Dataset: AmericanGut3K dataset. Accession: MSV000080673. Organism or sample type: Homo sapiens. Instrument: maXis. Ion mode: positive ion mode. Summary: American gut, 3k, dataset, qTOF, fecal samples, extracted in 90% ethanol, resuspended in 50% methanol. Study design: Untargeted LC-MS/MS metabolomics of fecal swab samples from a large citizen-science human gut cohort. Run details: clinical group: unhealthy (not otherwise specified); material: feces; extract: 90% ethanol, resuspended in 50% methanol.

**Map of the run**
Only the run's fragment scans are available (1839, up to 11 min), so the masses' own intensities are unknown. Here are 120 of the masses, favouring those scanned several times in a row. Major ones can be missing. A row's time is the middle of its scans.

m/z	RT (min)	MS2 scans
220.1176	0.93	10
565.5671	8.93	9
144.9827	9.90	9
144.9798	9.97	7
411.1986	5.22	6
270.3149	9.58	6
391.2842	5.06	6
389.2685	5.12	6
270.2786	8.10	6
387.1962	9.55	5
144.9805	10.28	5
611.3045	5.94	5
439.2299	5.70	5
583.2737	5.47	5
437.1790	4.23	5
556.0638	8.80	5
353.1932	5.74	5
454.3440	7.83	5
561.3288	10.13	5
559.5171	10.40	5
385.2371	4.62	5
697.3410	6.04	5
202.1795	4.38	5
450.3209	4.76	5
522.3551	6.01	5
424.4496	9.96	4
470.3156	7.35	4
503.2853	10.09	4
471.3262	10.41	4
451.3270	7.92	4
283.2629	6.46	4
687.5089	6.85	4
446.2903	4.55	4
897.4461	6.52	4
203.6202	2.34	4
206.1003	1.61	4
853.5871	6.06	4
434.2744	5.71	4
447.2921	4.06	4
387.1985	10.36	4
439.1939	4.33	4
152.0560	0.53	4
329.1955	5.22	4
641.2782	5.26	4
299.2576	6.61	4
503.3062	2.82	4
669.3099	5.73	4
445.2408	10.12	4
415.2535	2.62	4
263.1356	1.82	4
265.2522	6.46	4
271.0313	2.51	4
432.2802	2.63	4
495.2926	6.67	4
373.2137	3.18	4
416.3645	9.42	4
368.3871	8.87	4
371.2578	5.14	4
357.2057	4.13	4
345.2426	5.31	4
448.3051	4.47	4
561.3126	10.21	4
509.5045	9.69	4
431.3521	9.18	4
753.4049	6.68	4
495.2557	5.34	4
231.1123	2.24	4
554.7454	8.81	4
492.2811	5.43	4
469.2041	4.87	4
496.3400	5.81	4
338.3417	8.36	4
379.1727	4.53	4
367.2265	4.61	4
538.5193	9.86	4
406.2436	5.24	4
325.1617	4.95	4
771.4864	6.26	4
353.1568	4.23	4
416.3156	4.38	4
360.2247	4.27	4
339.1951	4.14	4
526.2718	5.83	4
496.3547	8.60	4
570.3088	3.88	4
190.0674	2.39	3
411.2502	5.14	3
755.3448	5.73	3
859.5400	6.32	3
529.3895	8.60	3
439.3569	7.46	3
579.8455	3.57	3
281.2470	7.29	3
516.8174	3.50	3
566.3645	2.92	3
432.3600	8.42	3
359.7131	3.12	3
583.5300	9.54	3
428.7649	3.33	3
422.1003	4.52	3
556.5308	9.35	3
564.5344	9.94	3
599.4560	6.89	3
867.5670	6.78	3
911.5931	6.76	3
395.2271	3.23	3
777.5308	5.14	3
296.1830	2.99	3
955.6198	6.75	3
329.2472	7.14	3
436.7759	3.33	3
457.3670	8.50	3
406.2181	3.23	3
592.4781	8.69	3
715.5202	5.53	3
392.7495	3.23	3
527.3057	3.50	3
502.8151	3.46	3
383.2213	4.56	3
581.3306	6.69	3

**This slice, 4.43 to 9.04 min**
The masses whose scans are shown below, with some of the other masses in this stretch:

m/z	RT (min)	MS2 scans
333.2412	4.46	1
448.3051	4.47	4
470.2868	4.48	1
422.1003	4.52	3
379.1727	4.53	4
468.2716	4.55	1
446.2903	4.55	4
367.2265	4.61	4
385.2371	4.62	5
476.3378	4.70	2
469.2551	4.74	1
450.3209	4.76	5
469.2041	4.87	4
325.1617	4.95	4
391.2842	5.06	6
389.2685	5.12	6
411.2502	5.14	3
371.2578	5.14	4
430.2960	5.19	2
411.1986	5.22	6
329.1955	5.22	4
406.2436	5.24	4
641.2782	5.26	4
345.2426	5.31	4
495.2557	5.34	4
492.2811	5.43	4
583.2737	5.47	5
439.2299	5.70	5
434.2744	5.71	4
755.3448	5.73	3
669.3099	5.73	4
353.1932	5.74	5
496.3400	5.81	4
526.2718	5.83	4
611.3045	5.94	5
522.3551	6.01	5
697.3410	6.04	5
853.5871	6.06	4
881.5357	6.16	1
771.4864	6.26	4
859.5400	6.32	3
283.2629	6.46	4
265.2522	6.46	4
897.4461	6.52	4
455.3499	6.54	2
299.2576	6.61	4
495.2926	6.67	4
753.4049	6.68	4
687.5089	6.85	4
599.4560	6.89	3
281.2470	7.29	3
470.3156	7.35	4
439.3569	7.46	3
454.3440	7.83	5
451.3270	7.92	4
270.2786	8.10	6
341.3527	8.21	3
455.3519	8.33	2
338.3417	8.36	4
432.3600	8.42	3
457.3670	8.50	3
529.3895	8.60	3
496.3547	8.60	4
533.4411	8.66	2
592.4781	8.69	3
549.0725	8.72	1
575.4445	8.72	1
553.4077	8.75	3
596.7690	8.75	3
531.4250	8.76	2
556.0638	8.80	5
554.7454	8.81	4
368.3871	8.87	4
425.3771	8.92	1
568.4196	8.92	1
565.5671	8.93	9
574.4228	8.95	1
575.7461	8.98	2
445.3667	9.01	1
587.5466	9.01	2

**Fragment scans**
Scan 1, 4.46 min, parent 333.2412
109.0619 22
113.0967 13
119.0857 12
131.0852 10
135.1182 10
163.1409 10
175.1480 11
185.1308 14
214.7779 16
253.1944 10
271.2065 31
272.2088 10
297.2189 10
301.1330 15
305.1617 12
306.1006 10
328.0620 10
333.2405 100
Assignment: Best ion formula, uncertain: C21H33O3+. This scan alone may not settle the call.

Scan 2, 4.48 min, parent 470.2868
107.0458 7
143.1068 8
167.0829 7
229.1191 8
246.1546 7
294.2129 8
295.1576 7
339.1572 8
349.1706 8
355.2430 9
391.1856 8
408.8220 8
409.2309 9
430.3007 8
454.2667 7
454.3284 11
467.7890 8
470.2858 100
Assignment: Best ion formula, uncertain: C26H41NNaO5+. This scan alone may not settle the call.

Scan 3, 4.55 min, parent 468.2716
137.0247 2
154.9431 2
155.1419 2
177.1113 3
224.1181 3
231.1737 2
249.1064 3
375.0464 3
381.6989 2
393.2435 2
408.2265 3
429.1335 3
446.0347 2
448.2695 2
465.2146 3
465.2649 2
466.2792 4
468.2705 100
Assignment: Composition C26H39NNaO5+; not identified further. This ion alone may not settle the call.

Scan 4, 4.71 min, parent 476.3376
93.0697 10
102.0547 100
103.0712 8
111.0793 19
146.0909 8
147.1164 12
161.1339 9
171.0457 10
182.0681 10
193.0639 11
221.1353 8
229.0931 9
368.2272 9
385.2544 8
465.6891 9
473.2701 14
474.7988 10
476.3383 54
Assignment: Small ions: 147.1164 C11H15+, 102.0547 C4H8NO2+, 93.0697 C7H9+. Candidate ion formulas, none certain: C28H46NO5+ 0.43.

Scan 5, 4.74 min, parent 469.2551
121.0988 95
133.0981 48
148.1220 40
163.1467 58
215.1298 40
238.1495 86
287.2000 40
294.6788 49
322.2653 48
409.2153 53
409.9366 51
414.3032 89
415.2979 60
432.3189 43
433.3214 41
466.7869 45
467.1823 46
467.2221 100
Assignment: Best ion formula, uncertain: C26H38NaO6+. Some main peaks are unassigned, so the spectrum may be mixed.

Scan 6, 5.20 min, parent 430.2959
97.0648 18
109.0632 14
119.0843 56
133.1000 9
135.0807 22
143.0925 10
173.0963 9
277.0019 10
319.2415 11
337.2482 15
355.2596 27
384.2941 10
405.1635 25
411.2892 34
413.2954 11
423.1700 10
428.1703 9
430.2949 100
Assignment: Best ion formula, uncertain: C26H40NO4+. This scan alone may not settle the call.

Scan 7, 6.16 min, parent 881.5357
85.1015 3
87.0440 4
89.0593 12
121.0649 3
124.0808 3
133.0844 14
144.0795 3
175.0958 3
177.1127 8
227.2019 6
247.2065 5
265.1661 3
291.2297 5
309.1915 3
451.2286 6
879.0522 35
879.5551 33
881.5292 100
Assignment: Small ions: 144.0795 C10H10N+, 121.0649 C8H9O+, 89.0593 C4H9O2+, 87.0440 C4H7O2+.

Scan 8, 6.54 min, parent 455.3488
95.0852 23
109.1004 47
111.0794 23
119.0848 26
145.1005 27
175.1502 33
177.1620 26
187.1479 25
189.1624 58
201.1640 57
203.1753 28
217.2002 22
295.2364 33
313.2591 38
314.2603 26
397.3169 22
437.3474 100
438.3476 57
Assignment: Small ions: 145.1005 C11H13+, 119.0848 C9H11+, 109.1004 C8H13+, 95.0852 C7H11+.

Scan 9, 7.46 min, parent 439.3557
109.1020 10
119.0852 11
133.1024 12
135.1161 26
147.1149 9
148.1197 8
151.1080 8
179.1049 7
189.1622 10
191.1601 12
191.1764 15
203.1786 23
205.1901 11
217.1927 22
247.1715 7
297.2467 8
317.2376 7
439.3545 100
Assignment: Composition C30H47O2+; not identified further.

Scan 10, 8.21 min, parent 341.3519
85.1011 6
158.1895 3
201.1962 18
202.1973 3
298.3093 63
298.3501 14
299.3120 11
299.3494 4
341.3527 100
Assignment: Small ions: 158.1895 C10H24N+, 85.1011 C6H13+.

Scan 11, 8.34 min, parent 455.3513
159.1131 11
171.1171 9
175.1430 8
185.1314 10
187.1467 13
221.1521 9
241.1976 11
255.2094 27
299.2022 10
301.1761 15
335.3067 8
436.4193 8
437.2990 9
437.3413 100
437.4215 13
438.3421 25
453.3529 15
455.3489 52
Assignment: Ion C30H47O3+, likely [M+H]+ of C30H46O3; structure open.
Peak formulas, by exact mass:
  m/z 185.1314 C14H17+
  m/z 187.1467 C14H19+
  m/z 221.1521 C14H21O2+
  m/z 255.2094 C19H27+
  m/z 437.3413 C30H45O2+ (H2O lost)
  m/z 455.3489 C30H47O3+ precursor

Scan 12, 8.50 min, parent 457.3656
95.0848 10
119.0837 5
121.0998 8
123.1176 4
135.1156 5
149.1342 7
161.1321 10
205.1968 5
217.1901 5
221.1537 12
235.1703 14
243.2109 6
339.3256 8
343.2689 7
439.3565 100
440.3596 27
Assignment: Best ion formula, uncertain: C30H49O3+.
Peak formulas, by exact mass:
  m/z 95.0848 C7H11+
  m/z 121.0998 C9H13+
  m/z 135.1156 C10H15+
  m/z 161.1321 C12H17+
  m/z 339.3256 C22H43O2+ (C8H6O lost)
  m/z 439.3565 C30H47O2+ (H2O lost)
Possible structures for C30H48O3 [M+H]+ (probability):
  Bryonolic acid, CC1(C(=O)O)CCC2(C)CCC3(C)C4=C(CCC3(C)C2C1)C1(C)CCC(O)C(C)(C)C1CC4 0.10
  Masticadienolic acid, CC(=CCCC(C)C1CCC2(C)C3=CCC4C(C)(C)C(O)CCC4(C)C3CCC12C)C(=O)O 0.06
  Oleanolic acid, CC1(C)CCC2(C(=O)O)CCC3(C)C(=CCC4C5(C)CCC(O)C(C)(C)C5CCC43C)C2C1 0.04
  other 0.80

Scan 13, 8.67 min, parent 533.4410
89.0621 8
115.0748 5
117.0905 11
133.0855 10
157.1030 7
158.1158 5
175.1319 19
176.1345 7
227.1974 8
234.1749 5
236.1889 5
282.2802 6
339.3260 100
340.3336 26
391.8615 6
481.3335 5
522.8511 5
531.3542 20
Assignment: Composition C30H61O7+; not identified further. This scan alone may not settle the call.

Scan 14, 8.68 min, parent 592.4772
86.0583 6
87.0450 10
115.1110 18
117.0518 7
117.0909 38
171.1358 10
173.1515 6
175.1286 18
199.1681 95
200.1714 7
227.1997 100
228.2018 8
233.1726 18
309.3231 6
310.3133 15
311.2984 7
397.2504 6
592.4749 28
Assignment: Best ion formula, uncertain: C32H66NO8+. This scan alone may not settle the call.
Peak formulas, by exact mass:
  m/z 115.1110 C7H15O+
  m/z 117.0909 C6H13O2+
  m/z 199.1681 C12H23O2+
  m/z 227.1997 C14H27O2+
  m/z 233.1726 C12H25O4+
  m/z 592.4749 C32H66NO8+ precursor

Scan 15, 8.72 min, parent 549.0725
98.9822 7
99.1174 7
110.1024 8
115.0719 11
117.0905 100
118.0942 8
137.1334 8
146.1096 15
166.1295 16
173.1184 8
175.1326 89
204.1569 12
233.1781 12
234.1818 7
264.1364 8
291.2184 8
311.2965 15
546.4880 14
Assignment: Small ions: 117.0905 C6H13O2+.

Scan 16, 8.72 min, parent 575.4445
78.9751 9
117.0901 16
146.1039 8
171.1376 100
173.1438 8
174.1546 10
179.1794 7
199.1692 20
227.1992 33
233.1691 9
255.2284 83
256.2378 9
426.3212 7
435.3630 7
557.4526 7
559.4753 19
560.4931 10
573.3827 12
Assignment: Small ions: 171.1376 C10H19O2+.

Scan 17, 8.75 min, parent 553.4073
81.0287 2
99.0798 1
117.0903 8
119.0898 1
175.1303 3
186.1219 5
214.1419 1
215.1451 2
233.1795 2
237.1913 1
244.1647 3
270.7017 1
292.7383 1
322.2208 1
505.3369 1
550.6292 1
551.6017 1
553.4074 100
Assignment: Best ion formula, uncertain: C30H58NaO7+. This ion alone may not settle the call.

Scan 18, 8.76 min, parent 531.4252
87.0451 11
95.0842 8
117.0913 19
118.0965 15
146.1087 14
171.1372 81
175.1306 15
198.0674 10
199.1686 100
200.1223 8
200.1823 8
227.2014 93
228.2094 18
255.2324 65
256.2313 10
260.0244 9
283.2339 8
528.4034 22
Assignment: Composition C30H59O7+; not identified further. This scan alone may not settle the call.

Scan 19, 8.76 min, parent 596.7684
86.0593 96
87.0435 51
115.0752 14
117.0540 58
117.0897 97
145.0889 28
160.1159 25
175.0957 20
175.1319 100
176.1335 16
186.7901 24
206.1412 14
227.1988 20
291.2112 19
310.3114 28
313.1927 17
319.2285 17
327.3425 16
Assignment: Small ions: 117.0540 C5H9O3+, 115.0752 C6H11O2+, 87.0435 C4H7O2+, 86.0593 C4H8NO+.

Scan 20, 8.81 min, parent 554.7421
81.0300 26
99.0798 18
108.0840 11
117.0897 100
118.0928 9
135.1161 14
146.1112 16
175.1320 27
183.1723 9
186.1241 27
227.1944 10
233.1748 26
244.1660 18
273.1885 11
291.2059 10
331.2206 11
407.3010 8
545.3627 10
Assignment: Small ions: 135.1161 C10H15+, 99.0798 C6H11O+.

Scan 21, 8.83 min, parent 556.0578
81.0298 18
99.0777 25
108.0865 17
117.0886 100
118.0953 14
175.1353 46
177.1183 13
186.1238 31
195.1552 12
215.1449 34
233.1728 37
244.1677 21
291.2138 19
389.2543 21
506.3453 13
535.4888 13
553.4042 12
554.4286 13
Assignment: No confident match or formula.

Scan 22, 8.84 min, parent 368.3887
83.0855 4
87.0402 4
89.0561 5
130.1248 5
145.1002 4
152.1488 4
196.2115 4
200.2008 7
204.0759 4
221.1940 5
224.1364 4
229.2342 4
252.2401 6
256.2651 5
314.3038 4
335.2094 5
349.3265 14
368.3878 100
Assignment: Composition C24H50NO+; not identified further. This scan alone may not settle the call.

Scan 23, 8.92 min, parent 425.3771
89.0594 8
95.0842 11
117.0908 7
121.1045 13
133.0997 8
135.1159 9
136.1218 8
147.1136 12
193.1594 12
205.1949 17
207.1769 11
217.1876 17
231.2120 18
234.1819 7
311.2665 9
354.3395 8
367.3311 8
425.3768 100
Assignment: Best ion formula, uncertain: C30H49O+.

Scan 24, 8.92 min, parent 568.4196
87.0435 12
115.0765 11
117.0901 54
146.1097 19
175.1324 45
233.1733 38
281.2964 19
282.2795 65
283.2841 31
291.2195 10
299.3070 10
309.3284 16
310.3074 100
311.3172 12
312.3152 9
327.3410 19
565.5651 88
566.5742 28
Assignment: Best ion formula, uncertain: C32H58NO7+. This scan alone may not settle the call.

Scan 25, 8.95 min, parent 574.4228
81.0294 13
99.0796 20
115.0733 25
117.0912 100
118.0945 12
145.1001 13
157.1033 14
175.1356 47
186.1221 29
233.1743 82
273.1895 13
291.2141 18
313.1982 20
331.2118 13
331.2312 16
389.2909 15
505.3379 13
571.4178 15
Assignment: Small ions: 145.1001 C11H13+.

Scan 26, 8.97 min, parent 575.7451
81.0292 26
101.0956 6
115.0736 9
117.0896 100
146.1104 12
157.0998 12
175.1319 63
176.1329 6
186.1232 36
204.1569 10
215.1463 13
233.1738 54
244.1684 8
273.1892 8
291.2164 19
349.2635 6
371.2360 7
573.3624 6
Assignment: Small ions: 157.0998 C12H13+, 101.0956 C6H13O+.

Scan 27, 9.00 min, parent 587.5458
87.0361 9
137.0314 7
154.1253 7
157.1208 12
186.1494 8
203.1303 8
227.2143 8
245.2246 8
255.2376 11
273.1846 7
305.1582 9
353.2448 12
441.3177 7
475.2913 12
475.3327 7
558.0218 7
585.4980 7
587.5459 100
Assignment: Composition C36H72N2NaO2+; not identified further. This ion alone may not settle the call.

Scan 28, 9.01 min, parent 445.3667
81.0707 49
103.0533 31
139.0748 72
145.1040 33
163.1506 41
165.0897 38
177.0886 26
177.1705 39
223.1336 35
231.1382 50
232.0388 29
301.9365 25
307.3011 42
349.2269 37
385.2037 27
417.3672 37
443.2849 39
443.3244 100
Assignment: Best ion formula, uncertain: C29H49O3+. This scan alone may not settle the call.

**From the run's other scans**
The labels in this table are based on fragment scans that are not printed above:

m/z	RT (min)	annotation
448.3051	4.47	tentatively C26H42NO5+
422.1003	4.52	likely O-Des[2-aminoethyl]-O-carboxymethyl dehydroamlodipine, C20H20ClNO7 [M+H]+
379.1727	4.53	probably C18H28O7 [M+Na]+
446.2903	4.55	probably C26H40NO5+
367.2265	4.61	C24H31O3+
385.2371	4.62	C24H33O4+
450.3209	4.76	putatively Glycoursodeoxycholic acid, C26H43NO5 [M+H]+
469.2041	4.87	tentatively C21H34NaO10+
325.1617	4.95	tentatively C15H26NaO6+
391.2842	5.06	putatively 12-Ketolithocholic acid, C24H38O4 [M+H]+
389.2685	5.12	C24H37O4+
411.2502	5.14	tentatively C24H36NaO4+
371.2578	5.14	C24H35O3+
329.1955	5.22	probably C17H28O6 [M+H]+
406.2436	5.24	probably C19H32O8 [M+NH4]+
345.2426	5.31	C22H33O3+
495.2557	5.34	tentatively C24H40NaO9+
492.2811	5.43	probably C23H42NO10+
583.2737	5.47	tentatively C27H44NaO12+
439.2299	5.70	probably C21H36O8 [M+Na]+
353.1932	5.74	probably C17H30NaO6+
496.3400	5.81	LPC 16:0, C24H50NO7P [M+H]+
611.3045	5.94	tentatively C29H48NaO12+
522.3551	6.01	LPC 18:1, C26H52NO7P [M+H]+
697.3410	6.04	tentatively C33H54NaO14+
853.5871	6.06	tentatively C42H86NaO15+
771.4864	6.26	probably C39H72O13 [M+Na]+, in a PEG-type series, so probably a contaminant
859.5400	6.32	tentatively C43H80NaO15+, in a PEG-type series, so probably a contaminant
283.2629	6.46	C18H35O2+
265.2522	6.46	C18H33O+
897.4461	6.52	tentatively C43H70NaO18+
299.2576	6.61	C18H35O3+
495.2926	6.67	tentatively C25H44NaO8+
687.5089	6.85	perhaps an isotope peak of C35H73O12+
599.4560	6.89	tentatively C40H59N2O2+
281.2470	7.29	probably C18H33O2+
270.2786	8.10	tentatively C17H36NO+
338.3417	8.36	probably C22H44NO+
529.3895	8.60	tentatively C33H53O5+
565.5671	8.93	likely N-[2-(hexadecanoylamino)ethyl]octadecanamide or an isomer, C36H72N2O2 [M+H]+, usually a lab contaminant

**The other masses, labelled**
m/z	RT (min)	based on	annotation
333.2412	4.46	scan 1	tentatively C21H33O3+
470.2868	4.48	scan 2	tentatively C26H41NNaO5+
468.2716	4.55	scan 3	probably C26H39NNaO5+
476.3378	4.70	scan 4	unknown
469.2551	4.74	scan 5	tentatively C26H38NaO6+ (the spectrum may be mixed)
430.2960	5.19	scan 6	tentatively C26H40NO4+
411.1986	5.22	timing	probably [M+Na]+ of the molecule that gives 406.2436 (C19H32O8)
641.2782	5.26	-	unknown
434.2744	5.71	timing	probably [M+NH4]+ of the molecule that gives 439.2299 (C21H36O8)
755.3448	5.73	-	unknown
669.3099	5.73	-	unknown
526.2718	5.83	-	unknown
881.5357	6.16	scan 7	unknown
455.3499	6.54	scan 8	unknown
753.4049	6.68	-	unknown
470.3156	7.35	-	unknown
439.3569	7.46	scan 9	probably C30H47O2+
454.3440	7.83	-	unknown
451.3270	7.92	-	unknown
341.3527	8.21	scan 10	unknown
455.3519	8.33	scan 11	probably C30H46O3 [M+H]+
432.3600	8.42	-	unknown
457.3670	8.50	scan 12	tentatively C30H49O3+
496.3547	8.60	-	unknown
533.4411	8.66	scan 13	probably C30H61O7+
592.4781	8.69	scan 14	tentatively C32H66NO8+
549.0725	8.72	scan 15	unknown
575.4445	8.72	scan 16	unknown
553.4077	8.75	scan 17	tentatively C30H58NaO7+
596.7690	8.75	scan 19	unknown
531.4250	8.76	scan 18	probably C30H59O7+
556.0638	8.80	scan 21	unknown
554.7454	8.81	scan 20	unknown
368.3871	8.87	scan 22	probably C24H50NO+
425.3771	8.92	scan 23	tentatively C30H49O+
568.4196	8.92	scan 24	tentatively C32H58NO7+
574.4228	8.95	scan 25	unknown
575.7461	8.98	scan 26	unknown
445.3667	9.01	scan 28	tentatively C29H49O3+
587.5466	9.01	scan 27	probably C36H72N2NaO2+

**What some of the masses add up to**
- At 5.24 min, 2 masses probably come from one molecule, C19H32O8: 406.2436 [M+NH4]+ and 411.1986 [M+Na]+.
- At 5.70 min, 2 masses probably come from one molecule, C21H36O8: 439.2299 [M+Na]+ and 434.2744 [M+NH4]+.